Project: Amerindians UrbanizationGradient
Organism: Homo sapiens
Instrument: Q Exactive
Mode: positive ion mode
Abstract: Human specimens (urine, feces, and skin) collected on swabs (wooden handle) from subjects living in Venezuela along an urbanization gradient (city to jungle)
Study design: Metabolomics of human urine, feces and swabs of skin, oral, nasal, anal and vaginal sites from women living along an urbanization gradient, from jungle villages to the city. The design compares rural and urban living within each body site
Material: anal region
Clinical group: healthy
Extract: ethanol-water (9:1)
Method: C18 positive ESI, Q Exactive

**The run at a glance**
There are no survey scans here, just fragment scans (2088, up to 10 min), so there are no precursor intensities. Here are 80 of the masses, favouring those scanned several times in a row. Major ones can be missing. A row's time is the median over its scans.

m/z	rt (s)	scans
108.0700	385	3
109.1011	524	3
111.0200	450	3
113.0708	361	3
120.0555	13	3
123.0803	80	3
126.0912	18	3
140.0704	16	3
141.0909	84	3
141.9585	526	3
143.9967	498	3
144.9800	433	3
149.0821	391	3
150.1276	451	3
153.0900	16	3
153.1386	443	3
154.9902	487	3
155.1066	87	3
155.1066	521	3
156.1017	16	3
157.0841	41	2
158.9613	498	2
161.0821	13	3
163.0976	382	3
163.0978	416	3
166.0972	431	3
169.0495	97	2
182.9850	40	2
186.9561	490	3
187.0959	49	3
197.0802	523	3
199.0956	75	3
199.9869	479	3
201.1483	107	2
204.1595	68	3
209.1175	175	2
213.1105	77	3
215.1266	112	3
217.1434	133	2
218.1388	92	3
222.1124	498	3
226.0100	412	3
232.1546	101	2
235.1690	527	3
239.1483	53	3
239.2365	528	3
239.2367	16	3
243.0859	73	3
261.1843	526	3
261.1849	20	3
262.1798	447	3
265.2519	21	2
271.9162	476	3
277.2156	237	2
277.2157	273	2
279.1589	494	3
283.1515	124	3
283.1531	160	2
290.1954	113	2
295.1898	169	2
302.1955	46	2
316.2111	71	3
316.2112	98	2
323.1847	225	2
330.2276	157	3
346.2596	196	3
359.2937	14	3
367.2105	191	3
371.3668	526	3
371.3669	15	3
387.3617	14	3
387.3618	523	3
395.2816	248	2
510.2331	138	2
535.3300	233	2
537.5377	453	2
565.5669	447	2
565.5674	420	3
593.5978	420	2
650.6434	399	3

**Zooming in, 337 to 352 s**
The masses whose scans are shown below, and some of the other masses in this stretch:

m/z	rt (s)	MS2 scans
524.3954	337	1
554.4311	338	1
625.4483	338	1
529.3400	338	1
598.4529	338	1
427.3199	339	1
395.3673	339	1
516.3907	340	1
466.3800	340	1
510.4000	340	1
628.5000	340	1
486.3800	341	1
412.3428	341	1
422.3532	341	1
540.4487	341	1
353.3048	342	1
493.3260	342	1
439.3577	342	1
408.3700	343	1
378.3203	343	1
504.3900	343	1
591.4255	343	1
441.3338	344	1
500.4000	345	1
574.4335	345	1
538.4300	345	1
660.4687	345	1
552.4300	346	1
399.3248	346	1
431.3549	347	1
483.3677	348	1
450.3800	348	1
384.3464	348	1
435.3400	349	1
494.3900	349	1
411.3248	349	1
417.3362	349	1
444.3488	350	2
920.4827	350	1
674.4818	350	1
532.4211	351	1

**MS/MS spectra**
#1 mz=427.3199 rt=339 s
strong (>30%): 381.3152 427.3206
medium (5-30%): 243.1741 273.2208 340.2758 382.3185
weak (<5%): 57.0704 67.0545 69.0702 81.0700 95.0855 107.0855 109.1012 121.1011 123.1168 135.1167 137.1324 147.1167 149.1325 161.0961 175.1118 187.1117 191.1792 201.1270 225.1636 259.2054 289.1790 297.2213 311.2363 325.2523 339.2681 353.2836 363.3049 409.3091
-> The ion is C28H43O3+.
Peak formulas, by exact mass: 427.3206: C28H43O3+ (precursor); 409.3091: C28H41O2+; 381.3152: C27H41O+; 353.2836: C25H37O+; 340.2758: C24H36O+•; 339.2681: C24H35O+; 273.2208: C19H29O+; 243.1741: C17H23O+; 175.1118: C12H15O+; 135.1167: C10H15+; 109.1012: C8H13+; 95.0855: C7H11+

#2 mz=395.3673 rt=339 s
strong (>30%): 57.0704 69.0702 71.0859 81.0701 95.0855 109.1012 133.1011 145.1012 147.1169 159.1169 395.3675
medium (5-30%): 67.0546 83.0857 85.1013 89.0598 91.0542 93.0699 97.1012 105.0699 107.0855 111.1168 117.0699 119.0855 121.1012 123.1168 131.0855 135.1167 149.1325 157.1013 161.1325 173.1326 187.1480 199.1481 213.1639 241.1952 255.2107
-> Likely formula C29H50O2 ([M+H-2H2O]+, ion C29H47+). Likely class: Steroids and steroid derivatives.
Peak formulas, by exact mass: 395.3675: C29H47+ (precursor); 255.2107: C19H27+; 241.1952: C18H25+; 213.1639: C16H21+; 199.1481: C15H19+; 187.1480: C14H19+; 173.1326: C13H17+; 161.1325: C12H17+; 159.1169: C12H15+; 157.1013: C12H13+; 149.1325: C11H17+; 147.1169: C11H15+; 145.1012: C11H13+; 135.1167: C10H15+; 131.0855: C10H11+; 123.1168: C9H15+; 119.0855: C9H11+; 117.0699: C9H9+; 111.1168: C8H15+; 109.1012: C8H13+; 107.0855: C8H11+; 105.0699: C8H9+; 97.1012: C7H13+; 95.0855: C7H11+; 93.0699: C7H9+; 91.0542: C7H7+; 85.1013: C6H13+; 83.0857: C6H11+; 81.0701: C6H9+; 71.0859: C5H11+; 69.0702: C5H9+; 67.0546: C5H7+; 57.0704: C4H9+

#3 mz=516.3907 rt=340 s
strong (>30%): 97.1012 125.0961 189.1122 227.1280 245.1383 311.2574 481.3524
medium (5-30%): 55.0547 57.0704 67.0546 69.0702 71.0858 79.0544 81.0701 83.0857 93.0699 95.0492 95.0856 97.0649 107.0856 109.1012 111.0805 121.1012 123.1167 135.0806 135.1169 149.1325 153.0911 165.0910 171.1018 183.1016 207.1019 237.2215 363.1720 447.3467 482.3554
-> Best ion formula, uncertain: C28H54NO7+.
Peak formulas, by exact mass: 481.3524: C28H49O6+; 311.2574: C19H35O3+; 245.1383: C12H21O5+; 237.2215: C16H29O+; 227.1280: C12H19O4+; 207.1019: C12H15O3+; 189.1122: C9H17O4+; 183.1016: C10H15O3+; 171.1018: C9H15O3+; 165.0910: C10H13O2+; 153.0911: C9H13O2+; 149.1325: C11H17+; 135.1169: C10H15+; 135.0806: C9H11O+; 123.1167: C9H15+; 111.0805: C7H11O+; 109.1012: C8H13+; 107.0856: C8H11+; 97.1012: C7H13+; 97.0649: C6H9O+; 95.0856: C7H11+; 95.0492: C6H7O+; 93.0699: C7H9+; 83.0857: C6H11+; 81.0701: C6H9+; 79.0544: C6H7+; 71.0858: C5H11+; 69.0702: C5H9+; 67.0546: C5H7+; 57.0704: C4H9+; 55.0547: C4H7+

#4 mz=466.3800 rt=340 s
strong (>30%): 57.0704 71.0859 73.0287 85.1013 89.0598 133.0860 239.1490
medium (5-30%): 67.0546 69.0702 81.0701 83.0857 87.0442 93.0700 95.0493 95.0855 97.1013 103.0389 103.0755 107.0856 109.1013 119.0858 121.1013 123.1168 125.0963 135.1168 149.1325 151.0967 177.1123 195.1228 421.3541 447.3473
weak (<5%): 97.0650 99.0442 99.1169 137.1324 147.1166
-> Fragments with one fitting formula: 149.1325 C11H17+, 135.1168 C10H15+, 123.1168 C9H15+, 119.0858 C9H11+, 109.1013 C8H13+, 107.0856 C8H11+, 103.0389 C4H7O3+, 97.1013 C7H13+, 95.0855 C7H11+, 93.0700 C7H9+, 89.0598 C4H9O2+, 87.0442 C4H7O2+, 85.1013 C6H13+, 83.0857 C6H11+, 81.0701 C6H9+, 73.0287 C3H5O2+, 71.0859 C5H11+, 69.0702 C5H9+, 67.0546 C5H7+, 57.0704 C4H9+. Possible markers: 89.0598 (polyethylene glycol unit).

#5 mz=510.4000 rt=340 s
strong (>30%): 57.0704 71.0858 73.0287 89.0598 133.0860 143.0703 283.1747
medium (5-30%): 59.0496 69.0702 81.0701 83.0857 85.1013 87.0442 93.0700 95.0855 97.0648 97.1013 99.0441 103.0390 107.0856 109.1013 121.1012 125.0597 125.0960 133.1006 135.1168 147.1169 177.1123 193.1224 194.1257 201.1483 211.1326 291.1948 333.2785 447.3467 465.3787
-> Likely formula C26H52O8 ([M+NH4]+, ion C26H56NO8+).
Candidates for C26H52O8 [M+NH4]+, with the chance of each: CCCCCCCCCCCCCC(=O)OCCOCCOCCOCCOCCOCCO (0.35); CCCCCCCCCCCCCOCCOCCOCCOCCOCCOCCC(=O)O (0.06); other (0.59)
Peak formulas, by exact mass: 465.3787: C25H53O7+; 283.1747: C12H27O7+; 211.1326: C12H19O3+; 201.1483: C11H21O3+; 193.1224: C12H17O2+; 177.1123: C8H17O4+; 147.1169: C11H15+; 143.0703: C7H11O3+; 135.1168: C10H15+; 125.0597: C7H9O2+; 109.1013: C8H13+; 107.0856: C8H11+; 103.0390: C4H7O3+; 99.0441: C5H7O2+; 97.1013: C7H13+; 97.0648: C6H9O+; 95.0855: C7H11+; 93.0700: C7H9+; 89.0598: C4H9O2+; 87.0442: C4H7O2+; 85.1013: C6H13+; 83.0857: C6H11+; 81.0701: C6H9+; 73.0287: C3H5O2+; 71.0858: C5H11+; 69.0702: C5H9+; 59.0496: C3H7O+; 57.0704: C4H9+

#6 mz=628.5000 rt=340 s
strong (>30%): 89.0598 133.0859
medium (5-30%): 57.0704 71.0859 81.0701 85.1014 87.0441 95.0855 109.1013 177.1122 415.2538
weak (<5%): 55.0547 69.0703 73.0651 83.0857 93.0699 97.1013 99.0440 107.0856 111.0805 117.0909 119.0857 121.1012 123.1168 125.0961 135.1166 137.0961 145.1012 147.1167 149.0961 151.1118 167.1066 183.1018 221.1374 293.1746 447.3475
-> Level 3: related to the [M+NH4]+ ion of Polidocanol, CCCCCCCCCCCCOCCOCCOCCOCCOCCOCCOCCOCCOCCO, with +C2H4 (+28.0313 Da). 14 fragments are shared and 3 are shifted. That gives C32H66O10 ([M+NH4]+). The formula is firmer than the structure.
Peak formulas, by exact mass: 415.2538: C18H39O10+; 221.1374: C10H21O5+; 177.1122: C8H17O4+; 117.0909: C6H13O2+; 97.1013: C7H13+; 89.0598: C4H9O2+; 87.0441: C4H7O2+; 85.1014: C6H13+; 83.0857: C6H11+; 73.0651: C4H9O+; 71.0859: C5H11+; 69.0703: C5H9+; 57.0704: C4H9+; 55.0547: C4H7+

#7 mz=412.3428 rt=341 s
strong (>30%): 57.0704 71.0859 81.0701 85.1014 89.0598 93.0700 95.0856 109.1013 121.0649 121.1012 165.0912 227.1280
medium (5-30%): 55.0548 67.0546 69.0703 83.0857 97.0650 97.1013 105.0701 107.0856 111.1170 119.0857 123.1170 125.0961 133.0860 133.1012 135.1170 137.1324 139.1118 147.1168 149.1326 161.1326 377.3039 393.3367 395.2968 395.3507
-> Likely formula C24H42O4 ([M+NH4]+, ion C24H46NO4+).
Peak formulas, by exact mass: 377.3039: C24H41O3+; 227.1280: C12H19O4+; 165.0912: C10H13O2+; 161.1326: C12H17+; 149.1326: C11H17+; 147.1168: C11H15+; 139.1118: C9H15O+; 137.1324: C10H17+; 135.1170: C10H15+; 123.1170: C9H15+; 121.0649: C8H9O+; 119.0857: C9H11+; 111.1170: C8H15+; 109.1013: C8H13+; 107.0856: C8H11+; 105.0701: C8H9+; 97.1013: C7H13+; 97.0650: C6H9O+; 95.0856: C7H11+; 93.0700: C7H9+; 85.1014: C6H13+; 83.0857: C6H11+; 81.0701: C6H9+; 71.0859: C5H11+; 69.0703: C5H9+; 67.0546: C5H7+; 57.0704: C4H9+; 55.0548: C4H7+

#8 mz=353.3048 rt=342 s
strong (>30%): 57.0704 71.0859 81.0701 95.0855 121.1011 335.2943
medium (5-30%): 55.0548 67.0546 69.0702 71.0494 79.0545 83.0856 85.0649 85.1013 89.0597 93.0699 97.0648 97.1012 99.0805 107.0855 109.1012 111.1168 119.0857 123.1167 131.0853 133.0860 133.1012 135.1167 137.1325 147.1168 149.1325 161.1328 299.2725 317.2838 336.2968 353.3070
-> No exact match. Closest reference: 8-hydroxy-8-(3-octyloxiran-2-yl)octanoic acid, CCCCCCCCC1OC1C(O)CCCCCCC(=O)O ([M+H-H2O]+ 297.2424), shifted by +56.0626 (+C4H8). 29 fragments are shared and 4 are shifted. Ion formula C22H41O3+. Probably C4H8 more (longer chain); the site is not known. The link is tentative.
Peak formulas, by exact mass: 353.3070: C22H41O3+ (precursor); 335.2943: C22H39O2+; 317.2838: C22H37O+; 299.2725: C22H35+; 161.1328: C12H17+; 149.1325: C11H17+; 147.1168: C11H15+; 137.1325: C10H17+; 135.1167: C10H15+; 131.0853: C10H11+; 123.1167: C9H15+; 119.0857: C9H11+; 111.1168: C8H15+; 109.1012: C8H13+; 107.0855: C8H11+; 97.1012: C7H13+; 97.0648: C6H9O+; 95.0855: C7H11+; 93.0699: C7H9+; 85.1013: C6H13+; 85.0649: C5H9O+; 83.0856: C6H11+; 81.0701: C6H9+; 79.0545: C6H7+; 71.0859: C5H11+; 69.0702: C5H9+; 67.0546: C5H7+; 57.0704: C4H9+; 55.0548: C4H7+

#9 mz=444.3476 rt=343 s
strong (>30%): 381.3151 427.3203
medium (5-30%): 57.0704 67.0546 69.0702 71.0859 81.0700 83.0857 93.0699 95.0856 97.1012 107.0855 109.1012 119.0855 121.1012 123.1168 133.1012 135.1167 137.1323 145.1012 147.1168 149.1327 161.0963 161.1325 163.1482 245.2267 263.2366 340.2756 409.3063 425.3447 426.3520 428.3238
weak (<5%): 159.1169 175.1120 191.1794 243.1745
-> Best ion formula, uncertain: C28H46NO3+. Another ion of the same compound would help confirm this.
Peak formulas, by exact mass: 427.3203: C28H43O3+; 381.3151: C27H41O+; 340.2756: C24H36O+•; 263.2366: C18H31O+; 245.2267: C18H29+; 243.1745: C17H23O+; 191.1794: C14H23+; 175.1120: C12H15O+; 163.1482: C12H19+; 161.1325: C12H17+; 161.0963: C11H13O+; 159.1169: C12H15+; 149.1327: C11H17+; 147.1168: C11H15+; 145.1012: C11H13+; 137.1323: C10H17+; 135.1167: C10H15+; 123.1168: C9H15+; 119.0855: C9H11+; 109.1012: C8H13+; 107.0855: C8H11+; 97.1012: C7H13+; 95.0856: C7H11+; 93.0699: C7H9+; 83.0857: C6H11+; 81.0700: C6H9+; 71.0859: C5H11+; 69.0702: C5H9+; 67.0546: C5H7+; 57.0704: C4H9+

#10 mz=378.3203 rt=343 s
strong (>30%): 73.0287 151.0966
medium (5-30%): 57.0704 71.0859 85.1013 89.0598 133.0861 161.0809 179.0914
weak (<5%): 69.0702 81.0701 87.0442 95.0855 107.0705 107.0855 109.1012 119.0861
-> Likely formula C20H40O5 ([M+NH4]+, ion C20H44NO5+).
Candidates for C20H40O5 [M+NH4]+, with the chance of each: CCCCCCCCCCCCCOCCOCCOCCOC=O (in silico) (0.17); other (0.83)
Peak formulas, by exact mass: 179.0914: C7H15O5+; 161.0809: C7H13O4+; 151.0966: C6H15O4+; 107.0705: C4H11O3+; 95.0855: C7H11+; 87.0442: C4H7O2+; 85.1013: C6H13+; 73.0287: C3H5O2+; 71.0859: C5H11+; 57.0704: C4H9+

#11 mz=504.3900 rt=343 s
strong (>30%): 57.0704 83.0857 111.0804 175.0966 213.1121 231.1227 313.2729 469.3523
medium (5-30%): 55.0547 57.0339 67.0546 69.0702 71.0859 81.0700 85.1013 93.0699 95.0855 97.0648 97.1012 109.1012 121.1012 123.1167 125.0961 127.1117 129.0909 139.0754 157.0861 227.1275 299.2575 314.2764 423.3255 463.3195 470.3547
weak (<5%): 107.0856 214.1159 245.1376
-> Likely formula C27H50O7 ([M+NH4]+, ion C27H54NO7+). Likely class: Glycerolipids.
Peak formulas, by exact mass: 469.3523: C27H49O6+; 313.2729: C19H37O3+; 299.2575: C18H35O3+; 245.1376: C12H21O5+; 231.1227: C11H19O5+; 227.1275: C12H19O4+; 213.1121: C11H17O4+; 175.0966: C8H15O4+; 157.0861: C8H13O3+; 139.0754: C8H11O2+; 129.0909: C7H13O2+; 127.1117: C8H15O+; 123.1167: C9H15+; 111.0804: C7H11O+; 109.1012: C8H13+; 107.0856: C8H11+; 97.1012: C7H13+; 97.0648: C6H9O+; 95.0855: C7H11+; 93.0699: C7H9+; 85.1013: C6H13+; 83.0857: C6H11+; 81.0700: C6H9+; 71.0859: C5H11+; 69.0702: C5H9+; 67.0546: C5H7+; 57.0704: C4H9+; 57.0339: C3H5O+; 55.0547: C4H7+

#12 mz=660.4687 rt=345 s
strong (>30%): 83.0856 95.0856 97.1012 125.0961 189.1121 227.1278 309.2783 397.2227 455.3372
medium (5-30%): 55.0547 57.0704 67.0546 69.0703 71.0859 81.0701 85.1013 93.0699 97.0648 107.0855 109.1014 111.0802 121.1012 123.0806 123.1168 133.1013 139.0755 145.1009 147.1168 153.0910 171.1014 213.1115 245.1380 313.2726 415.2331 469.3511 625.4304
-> Likely formula C35H62O10 ([M+NH4]+, ion C35H66NO10+).
Peak formulas, by exact mass: 625.4304: C35H61O9+; 469.3511: C27H49O6+; 455.3372: C26H47O6+; 415.2331: C21H35O8+; 313.2726: C19H37O3+; 309.2783: C20H37O2+; 245.1380: C12H21O5+; 227.1278: C12H19O4+; 213.1115: C11H17O4+; 189.1121: C9H17O4+; 171.1014: C9H15O3+; 153.0910: C9H13O2+; 147.1168: C11H15+; 145.1009: C11H13+; 139.0755: C8H11O2+; 123.1168: C9H15+; 111.0802: C7H11O+; 109.1014: C8H13+; 107.0855: C8H11+; 97.1012: C7H13+; 97.0648: C6H9O+; 95.0856: C7H11+; 93.0699: C7H9+; 85.1013: C6H13+; 83.0856: C6H11+; 81.0701: C6H9+; 71.0859: C5H11+; 69.0703: C5H9+; 67.0546: C5H7+; 57.0704: C4H9+; 55.0547: C4H7+

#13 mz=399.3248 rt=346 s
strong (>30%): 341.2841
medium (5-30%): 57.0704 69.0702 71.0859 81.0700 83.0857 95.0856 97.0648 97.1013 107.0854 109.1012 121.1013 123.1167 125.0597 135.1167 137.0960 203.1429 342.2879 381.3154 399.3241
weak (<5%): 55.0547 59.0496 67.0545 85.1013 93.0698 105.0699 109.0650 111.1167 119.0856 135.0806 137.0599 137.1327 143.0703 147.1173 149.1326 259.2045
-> The ion is C27H43O2+.
Peak formulas, by exact mass: 399.3241: C27H43O2+ (precursor); 381.3154: C27H41O+; 341.2841: C24H37O+; 203.1429: C14H19O+; 137.0960: C9H13O+; 135.1167: C10H15+; 135.0806: C9H11O+; 125.0597: C7H9O2+; 123.1167: C9H15+; 109.1012: C8H13+; 107.0854: C8H11+; 97.1013: C7H13+; 97.0648: C6H9O+; 95.0856: C7H11+; 83.0857: C6H11+; 81.0700: C6H9+; 71.0859: C5H11+; 69.0702: C5H9+; 67.0545: C5H7+; 59.0496: C3H7O+; 57.0704: C4H9+

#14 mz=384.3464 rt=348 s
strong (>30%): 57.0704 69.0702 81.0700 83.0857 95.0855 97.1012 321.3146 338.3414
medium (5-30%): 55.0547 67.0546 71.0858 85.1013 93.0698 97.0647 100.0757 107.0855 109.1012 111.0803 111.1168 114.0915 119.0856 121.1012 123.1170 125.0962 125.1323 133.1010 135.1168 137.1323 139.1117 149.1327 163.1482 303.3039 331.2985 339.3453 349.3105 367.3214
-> The ion is C23H46NO3+.
Peak formulas, by exact mass: 367.3214: C23H43O3+; 349.3105: C23H41O2+; 338.3414: C22H44NO+; 331.2985: C23H39O+; 321.3146: C22H41O+; 303.3039: C22H39+; 163.1482: C12H19+; 149.1327: C11H17+; 139.1117: C9H15O+; 137.1323: C10H17+; 135.1168: C10H15+; 125.1323: C9H17+; 123.1170: C9H15+; 119.0856: C9H11+; 114.0915: C6H12NO+; 111.1168: C8H15+; 111.0803: C7H11O+; 109.1012: C8H13+; 107.0855: C8H11+; 100.0757: C5H10NO+; 97.1012: C7H13+; 97.0647: C6H9O+; 95.0855: C7H11+; 93.0698: C7H9+; 85.1013: C6H13+; 83.0857: C6H11+; 81.0700: C6H9+; 71.0858: C5H11+; 69.0702: C5H9+; 67.0546: C5H7+; 57.0704: C4H9+; 55.0547: C4H7+

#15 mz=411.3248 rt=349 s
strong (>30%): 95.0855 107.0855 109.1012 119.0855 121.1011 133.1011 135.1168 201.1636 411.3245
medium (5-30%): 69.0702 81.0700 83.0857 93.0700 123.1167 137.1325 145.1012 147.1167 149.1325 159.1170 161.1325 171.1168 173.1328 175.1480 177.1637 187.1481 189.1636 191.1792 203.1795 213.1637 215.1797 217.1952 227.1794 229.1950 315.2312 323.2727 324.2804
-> The ion is C28H43O2+.
Peak formulas, by exact mass: 411.3245: C28H43O2+ (precursor); 324.2804: C24H36+•; 323.2727: C24H35+; 315.2312: C21H31O2+; 229.1950: C17H25+; 227.1794: C17H23+; 217.1952: C16H25+; 215.1797: C16H23+; 213.1637: C16H21+; 203.1795: C15H23+; 201.1636: C15H21+; 191.1792: C14H23+; 189.1636: C14H21+; 187.1481: C14H19+; 177.1637: C13H21+; 175.1480: C13H19+; 173.1328: C13H17+; 171.1168: C13H15+; 161.1325: C12H17+; 159.1170: C12H15+; 149.1325: C11H17+; 147.1167: C11H15+; 145.1012: C11H13+; 137.1325: C10H17+; 135.1168: C10H15+; 123.1167: C9H15+; 119.0855: C9H11+; 109.1012: C8H13+; 107.0855: C8H11+; 95.0855: C7H11+; 93.0700: C7H9+; 83.0857: C6H11+; 81.0700: C6H9+; 69.0702: C5H9+

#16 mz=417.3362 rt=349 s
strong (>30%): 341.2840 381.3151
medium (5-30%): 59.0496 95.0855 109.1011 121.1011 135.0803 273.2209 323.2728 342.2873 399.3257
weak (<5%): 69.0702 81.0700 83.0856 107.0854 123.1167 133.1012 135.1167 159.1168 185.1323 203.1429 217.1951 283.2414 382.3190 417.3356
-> The ion is C27H45O3+.
Peak formulas, by exact mass: 417.3356: C27H45O3+ (precursor); 399.3257: C27H43O2+; 381.3151: C27H41O+; 341.2840: C24H37O+; 323.2728: C24H35+; 273.2209: C19H29O+; 217.1951: C16H25+; 135.1167: C10H15+; 135.0803: C9H11O+; 109.1011: C8H13+; 95.0855: C7H11+; 59.0496: C3H7O+

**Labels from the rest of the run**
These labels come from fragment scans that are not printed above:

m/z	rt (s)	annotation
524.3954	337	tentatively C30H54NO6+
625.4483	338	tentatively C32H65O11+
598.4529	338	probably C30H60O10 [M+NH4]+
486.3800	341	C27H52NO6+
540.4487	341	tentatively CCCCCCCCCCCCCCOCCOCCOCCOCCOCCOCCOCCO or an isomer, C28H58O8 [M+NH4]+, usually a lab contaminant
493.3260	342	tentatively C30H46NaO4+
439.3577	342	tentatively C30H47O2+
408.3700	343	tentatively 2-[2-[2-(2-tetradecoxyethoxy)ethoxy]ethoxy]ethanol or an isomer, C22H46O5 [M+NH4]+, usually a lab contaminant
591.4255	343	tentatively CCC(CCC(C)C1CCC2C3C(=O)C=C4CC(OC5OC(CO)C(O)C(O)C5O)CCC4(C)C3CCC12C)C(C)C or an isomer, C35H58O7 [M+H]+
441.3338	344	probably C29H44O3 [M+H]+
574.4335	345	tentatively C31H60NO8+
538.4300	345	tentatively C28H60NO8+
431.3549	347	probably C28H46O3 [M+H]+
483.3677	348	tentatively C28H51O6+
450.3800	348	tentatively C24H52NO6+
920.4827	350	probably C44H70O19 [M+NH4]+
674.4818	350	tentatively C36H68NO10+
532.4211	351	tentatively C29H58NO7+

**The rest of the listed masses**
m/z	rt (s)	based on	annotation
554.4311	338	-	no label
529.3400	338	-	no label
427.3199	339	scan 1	C28H43O3+
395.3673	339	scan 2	probably C29H50O2 [M+H-2H2O]+
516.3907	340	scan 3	tentatively C28H54NO7+
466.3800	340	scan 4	no label
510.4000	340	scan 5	probably C26H52O8 [M+NH4]+
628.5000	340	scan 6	probably C32H66O10 [M+NH4]+
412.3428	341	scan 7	probably C24H42O4 [M+NH4]+
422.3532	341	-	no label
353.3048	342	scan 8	C22H41O3+
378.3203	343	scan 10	probably C20H40O5 [M+NH4]+
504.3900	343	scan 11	probably C27H50O7 [M+NH4]+
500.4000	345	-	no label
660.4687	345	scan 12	probably C35H62O10 [M+NH4]+
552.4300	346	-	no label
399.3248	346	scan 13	C27H43O2+
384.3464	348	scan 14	C23H46NO3+
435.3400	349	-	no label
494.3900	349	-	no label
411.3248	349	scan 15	C28H43O2+
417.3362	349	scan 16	C27H45O3+
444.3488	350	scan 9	tentatively C28H46NO3+